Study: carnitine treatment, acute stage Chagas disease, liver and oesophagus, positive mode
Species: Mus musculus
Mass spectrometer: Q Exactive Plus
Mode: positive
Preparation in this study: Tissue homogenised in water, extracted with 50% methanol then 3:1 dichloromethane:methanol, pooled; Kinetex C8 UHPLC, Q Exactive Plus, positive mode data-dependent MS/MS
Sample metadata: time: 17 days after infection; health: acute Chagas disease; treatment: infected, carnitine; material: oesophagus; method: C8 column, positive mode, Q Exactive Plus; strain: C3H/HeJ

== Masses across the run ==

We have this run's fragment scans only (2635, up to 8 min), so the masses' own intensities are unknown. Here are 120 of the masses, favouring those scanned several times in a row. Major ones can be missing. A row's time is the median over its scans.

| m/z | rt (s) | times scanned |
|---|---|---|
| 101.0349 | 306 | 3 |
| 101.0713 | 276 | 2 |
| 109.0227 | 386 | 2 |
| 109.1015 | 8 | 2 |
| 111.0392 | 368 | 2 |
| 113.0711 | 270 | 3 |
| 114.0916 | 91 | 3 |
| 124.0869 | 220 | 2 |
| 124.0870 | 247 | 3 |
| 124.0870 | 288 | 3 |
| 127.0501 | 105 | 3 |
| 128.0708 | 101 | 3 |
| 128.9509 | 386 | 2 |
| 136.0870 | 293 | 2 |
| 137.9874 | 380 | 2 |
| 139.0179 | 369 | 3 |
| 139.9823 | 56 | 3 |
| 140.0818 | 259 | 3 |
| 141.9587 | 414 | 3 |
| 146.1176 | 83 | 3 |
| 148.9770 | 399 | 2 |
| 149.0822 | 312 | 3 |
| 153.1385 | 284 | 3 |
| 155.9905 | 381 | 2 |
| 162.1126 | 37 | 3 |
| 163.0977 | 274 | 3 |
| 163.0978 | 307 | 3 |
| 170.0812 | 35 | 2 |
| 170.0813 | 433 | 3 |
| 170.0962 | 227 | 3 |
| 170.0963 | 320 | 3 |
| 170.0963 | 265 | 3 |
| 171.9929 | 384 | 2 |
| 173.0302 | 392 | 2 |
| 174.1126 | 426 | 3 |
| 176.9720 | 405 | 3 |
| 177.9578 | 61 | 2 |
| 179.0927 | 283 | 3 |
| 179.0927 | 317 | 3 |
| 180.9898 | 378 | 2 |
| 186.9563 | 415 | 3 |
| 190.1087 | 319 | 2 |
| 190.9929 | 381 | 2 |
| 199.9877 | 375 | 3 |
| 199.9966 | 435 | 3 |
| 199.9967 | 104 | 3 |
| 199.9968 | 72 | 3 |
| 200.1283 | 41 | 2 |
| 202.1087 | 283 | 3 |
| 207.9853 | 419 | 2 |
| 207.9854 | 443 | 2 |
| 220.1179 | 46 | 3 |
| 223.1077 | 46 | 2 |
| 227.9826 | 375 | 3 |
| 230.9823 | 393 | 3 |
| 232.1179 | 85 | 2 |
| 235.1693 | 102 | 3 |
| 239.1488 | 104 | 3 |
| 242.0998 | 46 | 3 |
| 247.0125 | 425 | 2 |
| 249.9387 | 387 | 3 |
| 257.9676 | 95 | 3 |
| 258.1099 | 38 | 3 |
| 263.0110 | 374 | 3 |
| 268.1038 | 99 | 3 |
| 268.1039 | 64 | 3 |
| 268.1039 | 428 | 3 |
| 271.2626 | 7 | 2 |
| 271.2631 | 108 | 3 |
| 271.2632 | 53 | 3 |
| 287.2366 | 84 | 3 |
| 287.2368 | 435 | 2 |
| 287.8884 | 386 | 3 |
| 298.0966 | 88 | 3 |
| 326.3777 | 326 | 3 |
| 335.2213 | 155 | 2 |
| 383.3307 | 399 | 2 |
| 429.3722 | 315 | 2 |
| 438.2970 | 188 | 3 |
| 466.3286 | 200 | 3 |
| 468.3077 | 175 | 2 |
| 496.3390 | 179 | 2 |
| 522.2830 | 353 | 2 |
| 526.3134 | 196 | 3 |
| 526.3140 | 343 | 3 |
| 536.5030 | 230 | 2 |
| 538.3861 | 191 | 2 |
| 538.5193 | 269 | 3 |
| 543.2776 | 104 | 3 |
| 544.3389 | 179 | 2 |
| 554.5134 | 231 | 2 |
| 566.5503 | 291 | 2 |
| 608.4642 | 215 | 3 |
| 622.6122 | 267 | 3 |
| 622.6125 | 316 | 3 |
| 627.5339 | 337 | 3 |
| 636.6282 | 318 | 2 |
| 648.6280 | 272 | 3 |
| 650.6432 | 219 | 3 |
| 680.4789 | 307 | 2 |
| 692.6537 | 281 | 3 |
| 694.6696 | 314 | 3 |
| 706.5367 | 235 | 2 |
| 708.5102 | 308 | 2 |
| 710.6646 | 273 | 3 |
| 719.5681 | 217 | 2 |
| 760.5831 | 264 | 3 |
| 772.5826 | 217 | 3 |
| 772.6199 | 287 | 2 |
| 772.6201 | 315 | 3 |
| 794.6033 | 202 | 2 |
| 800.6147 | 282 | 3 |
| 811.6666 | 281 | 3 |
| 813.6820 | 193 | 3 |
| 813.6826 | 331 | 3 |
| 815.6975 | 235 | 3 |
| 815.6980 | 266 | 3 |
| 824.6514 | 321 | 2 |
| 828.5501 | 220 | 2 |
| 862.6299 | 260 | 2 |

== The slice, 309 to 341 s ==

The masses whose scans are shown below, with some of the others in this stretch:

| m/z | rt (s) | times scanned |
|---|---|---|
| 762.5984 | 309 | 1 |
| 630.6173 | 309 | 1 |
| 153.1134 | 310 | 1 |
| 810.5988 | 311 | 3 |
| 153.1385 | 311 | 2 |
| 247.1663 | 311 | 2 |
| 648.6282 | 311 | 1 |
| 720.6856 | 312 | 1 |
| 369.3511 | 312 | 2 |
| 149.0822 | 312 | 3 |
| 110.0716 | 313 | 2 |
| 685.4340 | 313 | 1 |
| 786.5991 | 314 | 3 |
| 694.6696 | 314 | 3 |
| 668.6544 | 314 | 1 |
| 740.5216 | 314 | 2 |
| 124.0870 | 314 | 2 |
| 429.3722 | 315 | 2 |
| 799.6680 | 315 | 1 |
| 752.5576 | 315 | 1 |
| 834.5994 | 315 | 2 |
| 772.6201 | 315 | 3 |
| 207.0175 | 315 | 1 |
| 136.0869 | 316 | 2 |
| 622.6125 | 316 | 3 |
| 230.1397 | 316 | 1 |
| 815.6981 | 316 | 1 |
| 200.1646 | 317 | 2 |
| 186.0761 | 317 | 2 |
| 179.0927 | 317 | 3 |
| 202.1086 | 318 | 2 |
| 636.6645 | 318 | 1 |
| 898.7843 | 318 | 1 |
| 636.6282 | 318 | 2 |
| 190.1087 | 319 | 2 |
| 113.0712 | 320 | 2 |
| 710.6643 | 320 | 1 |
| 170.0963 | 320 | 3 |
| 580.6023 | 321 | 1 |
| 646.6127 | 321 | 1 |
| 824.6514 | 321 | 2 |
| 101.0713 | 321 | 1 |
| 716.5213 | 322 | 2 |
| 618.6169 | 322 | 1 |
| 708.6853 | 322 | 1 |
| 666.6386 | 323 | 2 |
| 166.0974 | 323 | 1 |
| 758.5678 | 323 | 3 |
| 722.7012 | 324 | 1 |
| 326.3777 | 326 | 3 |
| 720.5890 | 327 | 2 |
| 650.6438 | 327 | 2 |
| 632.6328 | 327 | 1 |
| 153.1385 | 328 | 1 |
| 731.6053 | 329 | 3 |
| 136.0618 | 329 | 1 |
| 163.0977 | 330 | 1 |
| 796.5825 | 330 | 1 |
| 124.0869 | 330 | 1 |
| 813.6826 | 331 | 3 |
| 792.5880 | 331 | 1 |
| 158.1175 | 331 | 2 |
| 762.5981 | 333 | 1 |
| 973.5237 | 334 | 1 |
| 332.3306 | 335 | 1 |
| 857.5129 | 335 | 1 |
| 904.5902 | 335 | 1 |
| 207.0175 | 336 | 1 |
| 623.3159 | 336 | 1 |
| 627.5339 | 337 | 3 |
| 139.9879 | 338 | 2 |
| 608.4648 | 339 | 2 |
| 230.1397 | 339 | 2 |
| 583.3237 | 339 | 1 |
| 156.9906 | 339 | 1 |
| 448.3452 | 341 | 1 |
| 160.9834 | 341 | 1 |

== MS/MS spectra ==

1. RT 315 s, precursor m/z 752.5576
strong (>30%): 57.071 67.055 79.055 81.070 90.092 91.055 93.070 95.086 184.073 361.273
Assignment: Ion formula probably C43H79NO7P+.
Fragment ions: 57.071: C4H9+ | 67.055: C5H7+ | 79.055: C6H7+ | 81.070: C6H9+ | 90.092: C4H12NO+ | 91.055: C7H7+ | 93.070: C7H9+ | 95.086: C7H11+ | 184.073: C5H15NO4P+ | 361.273: C23H37O3+

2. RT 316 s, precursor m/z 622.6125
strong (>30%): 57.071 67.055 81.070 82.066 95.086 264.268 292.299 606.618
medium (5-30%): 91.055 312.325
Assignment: [M+H]+ of Cer 40:1;O2, C40H79NO3 (rule-based lipid annotation). Sum composition; the individual chains are not resolved.
Fragment ions: 57.071: C4H9+ | 67.055: C5H7+ | 81.070: C6H9+ | 82.066: C5H8N+ | 91.055: C7H7+ | 95.086: C7H11+ | 264.268: C18H34N+ | 292.299: C20H38N+ | 312.325: C20H42NO+

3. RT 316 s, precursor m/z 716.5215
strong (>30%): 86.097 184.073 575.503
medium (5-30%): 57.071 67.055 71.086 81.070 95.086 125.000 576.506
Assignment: Ion formula C39H75NO8P+; adduct and structure open.
Fragment ions: 57.071: C4H9+ | 67.055: C5H7+ | 71.086: C5H11+ | 81.070: C6H9+ | 86.097: C5H12N+ | 95.086: C7H11+ | 125.000: C2H6O4P+ | 184.073: C5H15NO4P+ | 575.503: C37H67O4+

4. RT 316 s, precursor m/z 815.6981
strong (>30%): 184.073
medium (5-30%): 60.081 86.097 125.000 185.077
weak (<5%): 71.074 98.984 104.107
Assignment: Fragments are those of a sphingomyelin. Mass fits SM 42:1;O2, C47H95N2O6P, as [M+H]+.
Fragment ions: 60.081: C3H10N+ | 86.097: C5H12N+ | 125.000: C2H6O4P+ | 184.073: C5H15NO4P+

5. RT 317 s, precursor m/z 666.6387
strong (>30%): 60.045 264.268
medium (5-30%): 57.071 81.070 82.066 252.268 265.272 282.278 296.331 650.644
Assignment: C42H84NO4+; most likely C42H83NO4 as [M+H]+. No structure assigned.
Fragment ions: 57.071: C4H9+ | 60.045: C2H6NO+ | 81.070: C6H9+ | 82.066: C5H8N+ | 252.268: C17H34N+ | 264.268: C18H34N+ | 282.278: C18H36NO+ | 296.331: C20H42N+

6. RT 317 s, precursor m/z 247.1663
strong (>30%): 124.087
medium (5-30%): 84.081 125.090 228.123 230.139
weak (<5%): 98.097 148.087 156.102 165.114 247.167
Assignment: Ion formula C12H19N6+; adduct and structure open.
Fragment ions: 84.081: C5H10N+ | 124.087: C6H10N3+ | 148.087: C8H10N3+ (C4H9N3 lost) | 247.167: precursor

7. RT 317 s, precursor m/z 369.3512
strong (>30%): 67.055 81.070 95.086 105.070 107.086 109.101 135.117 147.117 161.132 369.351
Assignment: Ion formula C27H45+; adduct and structure open.
Fragment ions: 67.055: C5H7+ | 81.070: C6H9+ | 95.086: C7H11+ | 105.070: C8H9+ | 107.086: C8H11+ | 109.101: C8H13+ | 135.117: C10H15+ | 147.117: C11H15+ | 161.132: C12H17+ | 369.351: precursor

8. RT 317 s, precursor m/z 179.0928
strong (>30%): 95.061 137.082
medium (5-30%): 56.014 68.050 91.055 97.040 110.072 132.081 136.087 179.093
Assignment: Ion formula C8H11N4O+; adduct and structure open.
Fragment ions: 56.014: C2H2NO+ | 68.050: C4H6N+ | 95.061: C5H7N2+ (C3H4N2O lost) | 97.040: C4H5N2O+ (C4H6N2 lost) | 110.072: C5H8N3+ (C3H3NO lost) | 136.087: C7H10N3+ (HNCO lost) | 137.082: C6H9N4+ (C2H2O lost) | 179.093: precursor

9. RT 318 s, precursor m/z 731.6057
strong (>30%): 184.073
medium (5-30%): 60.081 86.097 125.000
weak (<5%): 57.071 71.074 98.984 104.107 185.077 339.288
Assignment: Lipid: SM 36:1;O2 (C41H83N2O6P, [M+H]+). Sum composition; the individual chains are not resolved.
Fragment ions: 60.081: C3H10N+ | 86.097: C5H12N+ | 125.000: C2H6O4P+ | 184.073: C5H15NO4P+

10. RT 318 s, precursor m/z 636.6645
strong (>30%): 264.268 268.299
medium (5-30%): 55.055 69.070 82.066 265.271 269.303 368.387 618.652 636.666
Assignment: Formula C42H85NO2 ([M+H]+), rings plus double bonds: 1. No structure assigned.
Fragment ions: 55.055: C4H7+ | 69.070: C5H9+ | 82.066: C5H8N+ | 264.268: C18H34N+ | 268.299: C18H38N+ | 636.666: precursor

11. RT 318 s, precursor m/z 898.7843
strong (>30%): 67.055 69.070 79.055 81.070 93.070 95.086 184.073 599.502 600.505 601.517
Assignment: Level 4: C57H104NO6+.
Fragment ions: 67.055: C5H7+ | 69.070: C5H9+ | 79.055: C6H7+ | 81.070: C6H9+ | 93.070: C7H9+ | 95.086: C7H11+ | 599.502: C39H67O4+ | 601.517: C39H69O4+

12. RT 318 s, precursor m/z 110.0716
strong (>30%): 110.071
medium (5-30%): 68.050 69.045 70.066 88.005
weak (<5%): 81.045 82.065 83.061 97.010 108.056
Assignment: Ion formula C5H8N3+; adduct and structure open.
Fragment ions: 68.050: C4H6N+ (CH2N2 lost) | 69.045: C3H5N2+ (C2H3N lost) | 70.066: C4H8N+ (CN2 lost) | 81.045: C4H5N2+ (CH3N lost) | 83.061: C4H7N2+ (HCN lost) | 110.071: precursor

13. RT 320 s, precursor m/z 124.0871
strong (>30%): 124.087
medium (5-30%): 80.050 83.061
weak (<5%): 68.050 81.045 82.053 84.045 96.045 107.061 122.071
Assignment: Ion formula C6H10N3+; adduct and structure open.
Fragment ions: 68.050: C4H6N+ (C2H4N2 lost) | 80.050: C5H6N+ (CH4N2 lost) | 81.045: C4H5N2+ (C2H5N lost) | 83.061: C4H7N2+ (C2H3N lost) | 107.061: C6H7N2+ (NH3 lost) | 124.087: precursor

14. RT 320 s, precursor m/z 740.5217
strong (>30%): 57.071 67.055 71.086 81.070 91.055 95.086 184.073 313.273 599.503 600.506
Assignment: Ion formula C41H75NO8P+; adduct and structure open.
Fragment ions: 57.071: C4H9+ | 67.055: C5H7+ | 71.086: C5H11+ | 81.070: C6H9+ | 91.055: C7H7+ | 95.086: C7H11+ | 184.073: C5H15NO4P+ | 313.273: C19H37O3+ | 599.503: C39H67O4+

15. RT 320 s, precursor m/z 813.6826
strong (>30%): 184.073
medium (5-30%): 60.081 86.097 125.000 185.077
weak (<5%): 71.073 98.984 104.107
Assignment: sphingomyelin; SM 42:2;O2; C47H93N2O6P; [M+H]+. Sum composition; the individual chains are not resolved.
Fragment ions: 60.081: C3H10N+ | 86.097: C5H12N+ | 125.000: C2H6O4P+ | 184.073: C5H15NO4P+

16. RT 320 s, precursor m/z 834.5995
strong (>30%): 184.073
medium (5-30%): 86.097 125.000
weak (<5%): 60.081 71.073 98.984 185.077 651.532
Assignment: PC 40:6, C48H84NO8P, [M+H]+; phosphatidylcholine by its class-specific fragments.
Fragment ions: 60.081: C3H10N+ | 86.097: C5H12N+ | 125.000: C2H6O4P+ | 184.073: C5H15NO4P+

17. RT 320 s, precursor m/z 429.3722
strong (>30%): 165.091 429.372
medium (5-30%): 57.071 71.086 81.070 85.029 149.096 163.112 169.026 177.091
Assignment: Ion formula C29H49O2+; adduct and structure open.
Fragment ions: 57.071: C4H9+ | 71.086: C5H11+ | 81.070: C6H9+ | 85.029: C4H5O2+ | 149.096: C10H13O+ | 163.112: C11H15O+ | 165.091: C10H13O2+ | 177.091: C11H13O2+ | 429.372: precursor
Chance of each structure for C29H48O2 [M+H]+: Cc1c(C)c2c(c(C)c1O)CCC(C)(C=CCC(C)CCCC(C)CCCC(C)C)O2 (26%) | other (74%)

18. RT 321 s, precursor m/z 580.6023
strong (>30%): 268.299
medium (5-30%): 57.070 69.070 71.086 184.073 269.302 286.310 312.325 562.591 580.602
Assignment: C38H78NO2+; most likely C38H77NO2 as [M+H]+. No structure assigned.
Fragment ions: 57.070: C4H9+ | 69.070: C5H9+ | 71.086: C5H11+ | 268.299: C18H38N+ | 286.310: C18H40NO+ | 562.591: C38H76NO+ (H2O lost) | 580.602: precursor
Chance of each structure for C38H77NO2 [M+H]+: N-[(2S,3R)-3-hydroxyoctadecan-2-yl]icosanamide, CCCCCCCCCCCCCCCCCCCC(=O)NC(C)C(O)CCCCCCCCCCCCCCC (28%) | N-(1-hydroxyoctadecan-2-yl)icosanamide, CCCCCCCCCCCCCCCCCCCC(=O)NC(CO)CCCCCCCCCCCCCCCC (7%) | other (65%)

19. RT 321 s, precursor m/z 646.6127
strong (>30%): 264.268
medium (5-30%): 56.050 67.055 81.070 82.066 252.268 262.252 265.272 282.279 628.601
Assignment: Lipid: Cer 18:1;O2/24:2 (C42H79NO3, [M+H]+). Double-bond positions are not determined.
Fragment ions: 56.050: C3H6N+ | 67.055: C5H7+ | 81.070: C6H9+ | 82.066: C5H8N+ | 252.268: C17H34N+ | 262.252: C18H32N+ | 264.268: C18H34N+ | 282.279: C18H36NO+ | 628.601: C42H78NO2+ (H2O lost)

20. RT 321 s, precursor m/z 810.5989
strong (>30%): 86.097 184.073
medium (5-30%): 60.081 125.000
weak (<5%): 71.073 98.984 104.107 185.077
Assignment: Fragments are those of a phosphatidylcholine. Mass fits PC 38:4, C46H84NO8P, as [M+H]+.
Fragment ions: 60.081: C3H10N+ | 86.097: C5H12N+ | 125.000: C2H6O4P+ | 184.073: C5H15NO4P+

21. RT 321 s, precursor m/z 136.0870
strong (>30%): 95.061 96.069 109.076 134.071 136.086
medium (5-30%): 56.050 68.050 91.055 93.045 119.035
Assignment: Ion formula C7H10N3+; adduct and structure open.
Fragment ions: 56.050: C3H6N+ (C4H4N2 lost) | 68.050: C4H6N+ (C3H4N2 lost) | 93.045: C5H5N2+ (C2H5N lost) | 95.061: C5H7N2+ (C2H3N lost) | 109.076: C6H9N2+ (HCN lost) | 136.086: precursor

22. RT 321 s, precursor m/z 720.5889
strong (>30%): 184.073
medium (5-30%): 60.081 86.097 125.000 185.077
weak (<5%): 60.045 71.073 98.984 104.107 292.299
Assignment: Lipid: PC O-32:0 (C40H82NO7P, [M+H]+).
Fragment ions: 60.081: C3H10N+ | 86.097: C5H12N+ | 125.000: C2H6O4P+ | 184.073: C5H15NO4P+ | 292.299: C20H38N+

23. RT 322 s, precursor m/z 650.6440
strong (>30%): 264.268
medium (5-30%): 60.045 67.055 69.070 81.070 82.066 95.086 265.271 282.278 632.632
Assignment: Fragments are those of a ceramide. Mass fits Cer 18:1;O2/24:0, C42H83NO3, as [M+H]+.
Fragment ions: 60.045: C2H6NO+ | 67.055: C5H7+ | 69.070: C5H9+ | 81.070: C6H9+ | 82.066: C5H8N+ | 95.086: C7H11+ | 264.268: C18H34N+ | 282.278: C18H36NO+ | 632.632: C42H82NO2+ (H2O lost)

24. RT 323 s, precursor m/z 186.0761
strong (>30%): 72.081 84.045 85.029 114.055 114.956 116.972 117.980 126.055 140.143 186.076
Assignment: Ion formula C8H12NO4+; adduct and structure open.
Fragment ions: 72.081: C4H10N+ | 84.045: C4H6NO+ | 85.029: C4H5O2+ | 114.055: C5H8NO2+ (C3H4O2 lost) | 126.055: C6H8NO2+ (C2H4O2 lost) | 186.076: precursor

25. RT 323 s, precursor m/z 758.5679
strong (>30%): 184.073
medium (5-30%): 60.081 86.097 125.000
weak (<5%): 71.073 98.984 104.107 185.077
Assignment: PC 34:2, C42H80NO8P, [M+H]+; phosphatidylcholine by its class-specific fragments.
Fragment ions: 60.081: C3H10N+ | 86.097: C5H12N+ | 125.000: C2H6O4P+ | 184.073: C5H15NO4P+

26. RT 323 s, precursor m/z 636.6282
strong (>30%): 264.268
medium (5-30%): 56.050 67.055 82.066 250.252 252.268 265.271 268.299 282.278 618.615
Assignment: Fragments are those of a ceramide. Mass fits Cer 18:1;O2/23:0, C41H81NO3, as [M+H]+. Double-bond positions are not determined.
Fragment ions: 56.050: C3H6N+ | 67.055: C5H7+ | 82.066: C5H8N+ | 250.252: C17H32N+ | 252.268: C17H34N+ | 264.268: C18H34N+ | 268.299: C18H38N+ | 282.278: C18H36NO+

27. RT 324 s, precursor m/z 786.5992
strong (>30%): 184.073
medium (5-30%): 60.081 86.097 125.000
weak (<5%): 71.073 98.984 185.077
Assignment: Lipid: PC 36:2 (C44H84NO8P, [M+H]+). Only the total of carbons and double bonds is known.
Fragment ions: 60.081: C3H10N+ | 86.097: C5H12N+ | 125.000: C2H6O4P+ | 184.073: C5H15NO4P+

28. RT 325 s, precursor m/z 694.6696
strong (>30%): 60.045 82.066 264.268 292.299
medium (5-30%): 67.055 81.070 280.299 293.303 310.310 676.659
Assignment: C44H88NO4+; most likely C44H87NO4 as [M+H]+. No structure assigned.
Fragment ions: 60.045: C2H6NO+ | 67.055: C5H7+ | 81.070: C6H9+ | 82.066: C5H8N+ | 292.299: C20H38N+ | 310.310: C20H40NO+ | 676.659: C44H86NO3+ (H2O lost)

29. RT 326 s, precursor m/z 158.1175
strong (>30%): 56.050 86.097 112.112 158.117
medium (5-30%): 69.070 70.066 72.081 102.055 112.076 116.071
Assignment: C8H16NO2+; most likely C8H15NO2 as [M+H]+. No structure assigned.
Fragment ions: 56.050: C3H6N+ | 69.070: C5H9+ (C3H7NO2 lost) | 70.066: C4H8N+ (C4H8O2 lost) | 72.081: C4H10N+ (C4H6O2 lost) | 86.097: C5H12N+ (C3H4O2 lost) | 102.055: C4H8NO2+ (C4H8 lost) | 112.076: C6H10NO+ (C2H6O lost) | 112.112: C7H14N+ (CH2O2 lost) | 116.071: C5H10NO2+ (C3H6 lost) | 158.117: precursor
Chance of each structure for C8H15NO2 [M+H]+: 2-(ethenylamino)-4-methylpentanoic acid, C=CNC(CC(C)C)C(=O)O (13%) | 2-methyl-4-(2-methylpropyl)-1,3-oxazolidin-5-one, CC(C)CC1NC(C)OC1=O (4%) | other (83%)

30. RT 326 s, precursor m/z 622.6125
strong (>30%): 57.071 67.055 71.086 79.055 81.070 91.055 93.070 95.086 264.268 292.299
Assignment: ceramide; Cer 40:1;O2; C40H79NO3; [M+H]+. Sum composition; the individual chains are not resolved.
Fragment ions: 57.071: C4H9+ | 67.055: C5H7+ | 71.086: C5H11+ | 79.055: C6H7+ | 81.070: C6H9+ | 91.055: C7H7+ | 93.070: C7H9+ | 95.086: C7H11+ | 264.268: C18H34N+

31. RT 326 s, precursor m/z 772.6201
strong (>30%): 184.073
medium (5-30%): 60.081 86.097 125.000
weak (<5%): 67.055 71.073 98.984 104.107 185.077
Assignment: ether phosphatidylcholine; PC O-36:2; C44H86NO7P; [M+H]+. Sum composition; the individual chains are not resolved.
Fragment ions: 60.081: C3H10N+ | 86.097: C5H12N+ | 125.000: C2H6O4P+ | 184.073: C5H15NO4P+

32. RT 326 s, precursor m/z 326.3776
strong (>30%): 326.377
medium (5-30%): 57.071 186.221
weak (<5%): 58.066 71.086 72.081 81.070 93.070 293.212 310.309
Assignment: [M]+ of C22H48N: Didecyl-dimethylammonium, CCCCCCCCCC[N+](C)(C)CCCCCCCCCC, or an isomer much like it. Class: Organonitrogen compounds.
Fragment ions: 57.071: C4H9+ | 58.066: C3H8N+ | 71.086: C5H11+ | 72.081: C4H10N+ | 186.221: C12H28N+ | 326.377: precursor

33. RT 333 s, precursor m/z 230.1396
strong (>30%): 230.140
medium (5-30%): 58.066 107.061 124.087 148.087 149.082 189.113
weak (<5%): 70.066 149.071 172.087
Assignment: Ion formula C12H16N5+; adduct and structure open.
Fragment ions: 58.066: C3H8N+ | 70.066: C4H8N+ | 107.061: C6H7N2+ | 124.087: C6H10N3+ | 148.087: C8H10N3+ (C4H6N2 lost) | 149.071: C6H7N5+• | 149.082: C7H9N4+ (C5H7N lost) | 172.087: C10H10N3+ (C2H6N2 lost) | 189.113: C10H13N4+ (C2H3N lost) | 230.140: precursor

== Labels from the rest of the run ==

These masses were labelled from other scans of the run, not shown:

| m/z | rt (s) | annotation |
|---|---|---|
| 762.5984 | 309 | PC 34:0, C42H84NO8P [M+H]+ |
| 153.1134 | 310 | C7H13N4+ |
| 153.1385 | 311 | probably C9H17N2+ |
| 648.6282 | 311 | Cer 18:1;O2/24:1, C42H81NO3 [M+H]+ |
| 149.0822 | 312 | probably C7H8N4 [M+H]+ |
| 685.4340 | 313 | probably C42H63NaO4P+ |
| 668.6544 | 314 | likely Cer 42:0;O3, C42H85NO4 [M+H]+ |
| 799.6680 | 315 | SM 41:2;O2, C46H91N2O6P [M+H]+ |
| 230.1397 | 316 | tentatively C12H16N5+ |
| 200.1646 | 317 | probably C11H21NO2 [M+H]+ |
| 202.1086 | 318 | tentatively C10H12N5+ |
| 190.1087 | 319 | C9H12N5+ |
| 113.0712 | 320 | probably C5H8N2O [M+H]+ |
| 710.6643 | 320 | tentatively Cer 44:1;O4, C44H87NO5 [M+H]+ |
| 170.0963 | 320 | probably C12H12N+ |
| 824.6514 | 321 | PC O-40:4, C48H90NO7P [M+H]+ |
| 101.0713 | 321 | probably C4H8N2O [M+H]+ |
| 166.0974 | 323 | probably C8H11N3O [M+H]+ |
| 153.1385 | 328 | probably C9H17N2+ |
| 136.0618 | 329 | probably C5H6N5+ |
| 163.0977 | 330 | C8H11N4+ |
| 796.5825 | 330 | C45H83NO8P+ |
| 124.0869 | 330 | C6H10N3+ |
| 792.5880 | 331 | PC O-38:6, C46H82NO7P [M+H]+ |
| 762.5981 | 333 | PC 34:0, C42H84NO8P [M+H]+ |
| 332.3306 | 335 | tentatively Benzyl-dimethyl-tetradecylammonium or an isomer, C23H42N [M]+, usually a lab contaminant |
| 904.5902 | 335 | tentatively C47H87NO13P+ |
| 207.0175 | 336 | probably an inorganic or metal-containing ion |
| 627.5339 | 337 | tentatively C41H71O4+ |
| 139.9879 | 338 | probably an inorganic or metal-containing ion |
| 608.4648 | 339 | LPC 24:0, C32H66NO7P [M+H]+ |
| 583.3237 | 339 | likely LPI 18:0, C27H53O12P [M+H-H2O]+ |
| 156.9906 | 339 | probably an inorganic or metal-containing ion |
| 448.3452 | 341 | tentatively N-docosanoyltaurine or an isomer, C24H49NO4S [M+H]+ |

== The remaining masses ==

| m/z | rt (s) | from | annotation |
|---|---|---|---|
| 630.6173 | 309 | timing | probably [M+H-H2O]+ of the molecule that gives 648.6282 (Cer 18:1;O2/24:1) |
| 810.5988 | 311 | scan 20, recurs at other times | PC 38:4, C46H84NO8P [M+H]+ (perhaps background, or a peak's tail) |
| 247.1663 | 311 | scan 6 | C12H19N6+ |
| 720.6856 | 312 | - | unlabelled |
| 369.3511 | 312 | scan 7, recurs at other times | C27H45+ (perhaps background, or a peak's tail) |
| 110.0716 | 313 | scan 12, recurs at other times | C5H8N3+ (perhaps background, or a peak's tail) |
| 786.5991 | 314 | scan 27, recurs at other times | PC 36:2, C44H84NO8P [M+H]+ (perhaps background, or a peak's tail) |
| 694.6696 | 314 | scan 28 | probably C44H87NO4 [M+H]+ |
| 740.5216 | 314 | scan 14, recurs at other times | C41H75NO8P+ (perhaps background, or a peak's tail) |
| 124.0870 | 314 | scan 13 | C6H10N3+ |
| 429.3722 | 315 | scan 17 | C29H49O2+ |
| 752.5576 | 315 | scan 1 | tentatively C43H79NO7P+ |
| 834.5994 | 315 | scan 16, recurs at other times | PC 40:6, C48H84NO8P [M+H]+ (perhaps background, or a peak's tail) |
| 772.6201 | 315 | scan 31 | PC O-36:2, C44H86NO7P [M+H]+ |
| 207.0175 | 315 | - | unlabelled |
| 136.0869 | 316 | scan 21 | C7H10N3+ |
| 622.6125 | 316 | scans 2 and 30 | Cer 40:1;O2, C40H79NO3 [M+H]+ |
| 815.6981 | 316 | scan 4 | SM 42:1;O2, C47H95N2O6P [M+H]+ |
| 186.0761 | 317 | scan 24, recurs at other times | C8H12NO4+ (perhaps background, or a peak's tail) |
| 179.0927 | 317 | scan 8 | C8H11N4O+ |
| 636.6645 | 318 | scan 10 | probably C42H85NO2 [M+H]+ |
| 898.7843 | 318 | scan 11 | C57H104NO6+ |
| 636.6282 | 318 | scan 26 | Cer 18:1;O2/23:0, C41H81NO3 [M+H]+ |
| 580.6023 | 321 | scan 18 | probably C38H77NO2 [M+H]+ |
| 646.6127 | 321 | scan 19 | Cer 18:1;O2/24:2, C42H79NO3 [M+H]+ |
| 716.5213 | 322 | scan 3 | C39H75NO8P+ |
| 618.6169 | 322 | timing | probably [M+H-H2O]+ of the molecule that gives 636.6282 (Cer 18:1;O2/23:0) |
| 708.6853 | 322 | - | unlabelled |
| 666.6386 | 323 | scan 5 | probably C42H83NO4 [M+H]+ |
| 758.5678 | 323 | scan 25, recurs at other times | PC 34:2, C42H80NO8P [M+H]+ (perhaps background, or a peak's tail) |
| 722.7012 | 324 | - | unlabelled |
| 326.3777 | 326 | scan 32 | Didecyl-dimethylammonium or an isomer, C22H48N [M]+, usually a lab contaminant |
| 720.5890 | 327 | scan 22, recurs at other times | PC O-32:0, C40H82NO7P [M+H]+ (perhaps background, or a peak's tail) |
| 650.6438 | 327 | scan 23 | Cer 18:1;O2/24:0, C42H83NO3 [M+H]+ |
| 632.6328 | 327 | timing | probably [M+H-H2O]+ of the molecule that gives 650.6438 (Cer 18:1;O2/24:0) |
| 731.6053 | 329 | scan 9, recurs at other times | SM 36:1;O2, C41H83N2O6P [M+H]+ (perhaps background, or a peak's tail) |
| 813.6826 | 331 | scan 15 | SM 42:2;O2, C47H93N2O6P [M+H]+ |
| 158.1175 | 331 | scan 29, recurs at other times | probably C8H15NO2 [M+H]+ (perhaps background, or a peak's tail) |
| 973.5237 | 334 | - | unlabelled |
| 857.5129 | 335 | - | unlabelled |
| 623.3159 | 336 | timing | probably [M+Na]+ of the molecule that gives 583.3237 (likely LPI 18:0) |
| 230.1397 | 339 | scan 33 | C12H16N5+ |
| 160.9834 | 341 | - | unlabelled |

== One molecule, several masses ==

- At 311 s, 2 masses probably come from one molecule, Cer 18:1;O2/24:1 (C42H81NO3): 648.6282 [M+H]+ and 630.6173 [M+H-H2O]+.
- At 318 s, 2 masses probably come from one molecule, Cer 18:1;O2/23:0 (C41H81NO3): 636.6282 [M+H]+ and 618.6169 [M+H-H2O]+.
- At 327 s, 2 masses probably come from one molecule, Cer 18:1;O2/24:0 (C42H83NO3): 650.6438 [M+H]+ and 632.6328 [M+H-H2O]+.
- At 339 s, 2 masses probably come from one molecule, likely LPI 18:0 (C27H53O12P): 583.3237 [M+H-H2O]+ and 623.3159 [M+Na]+.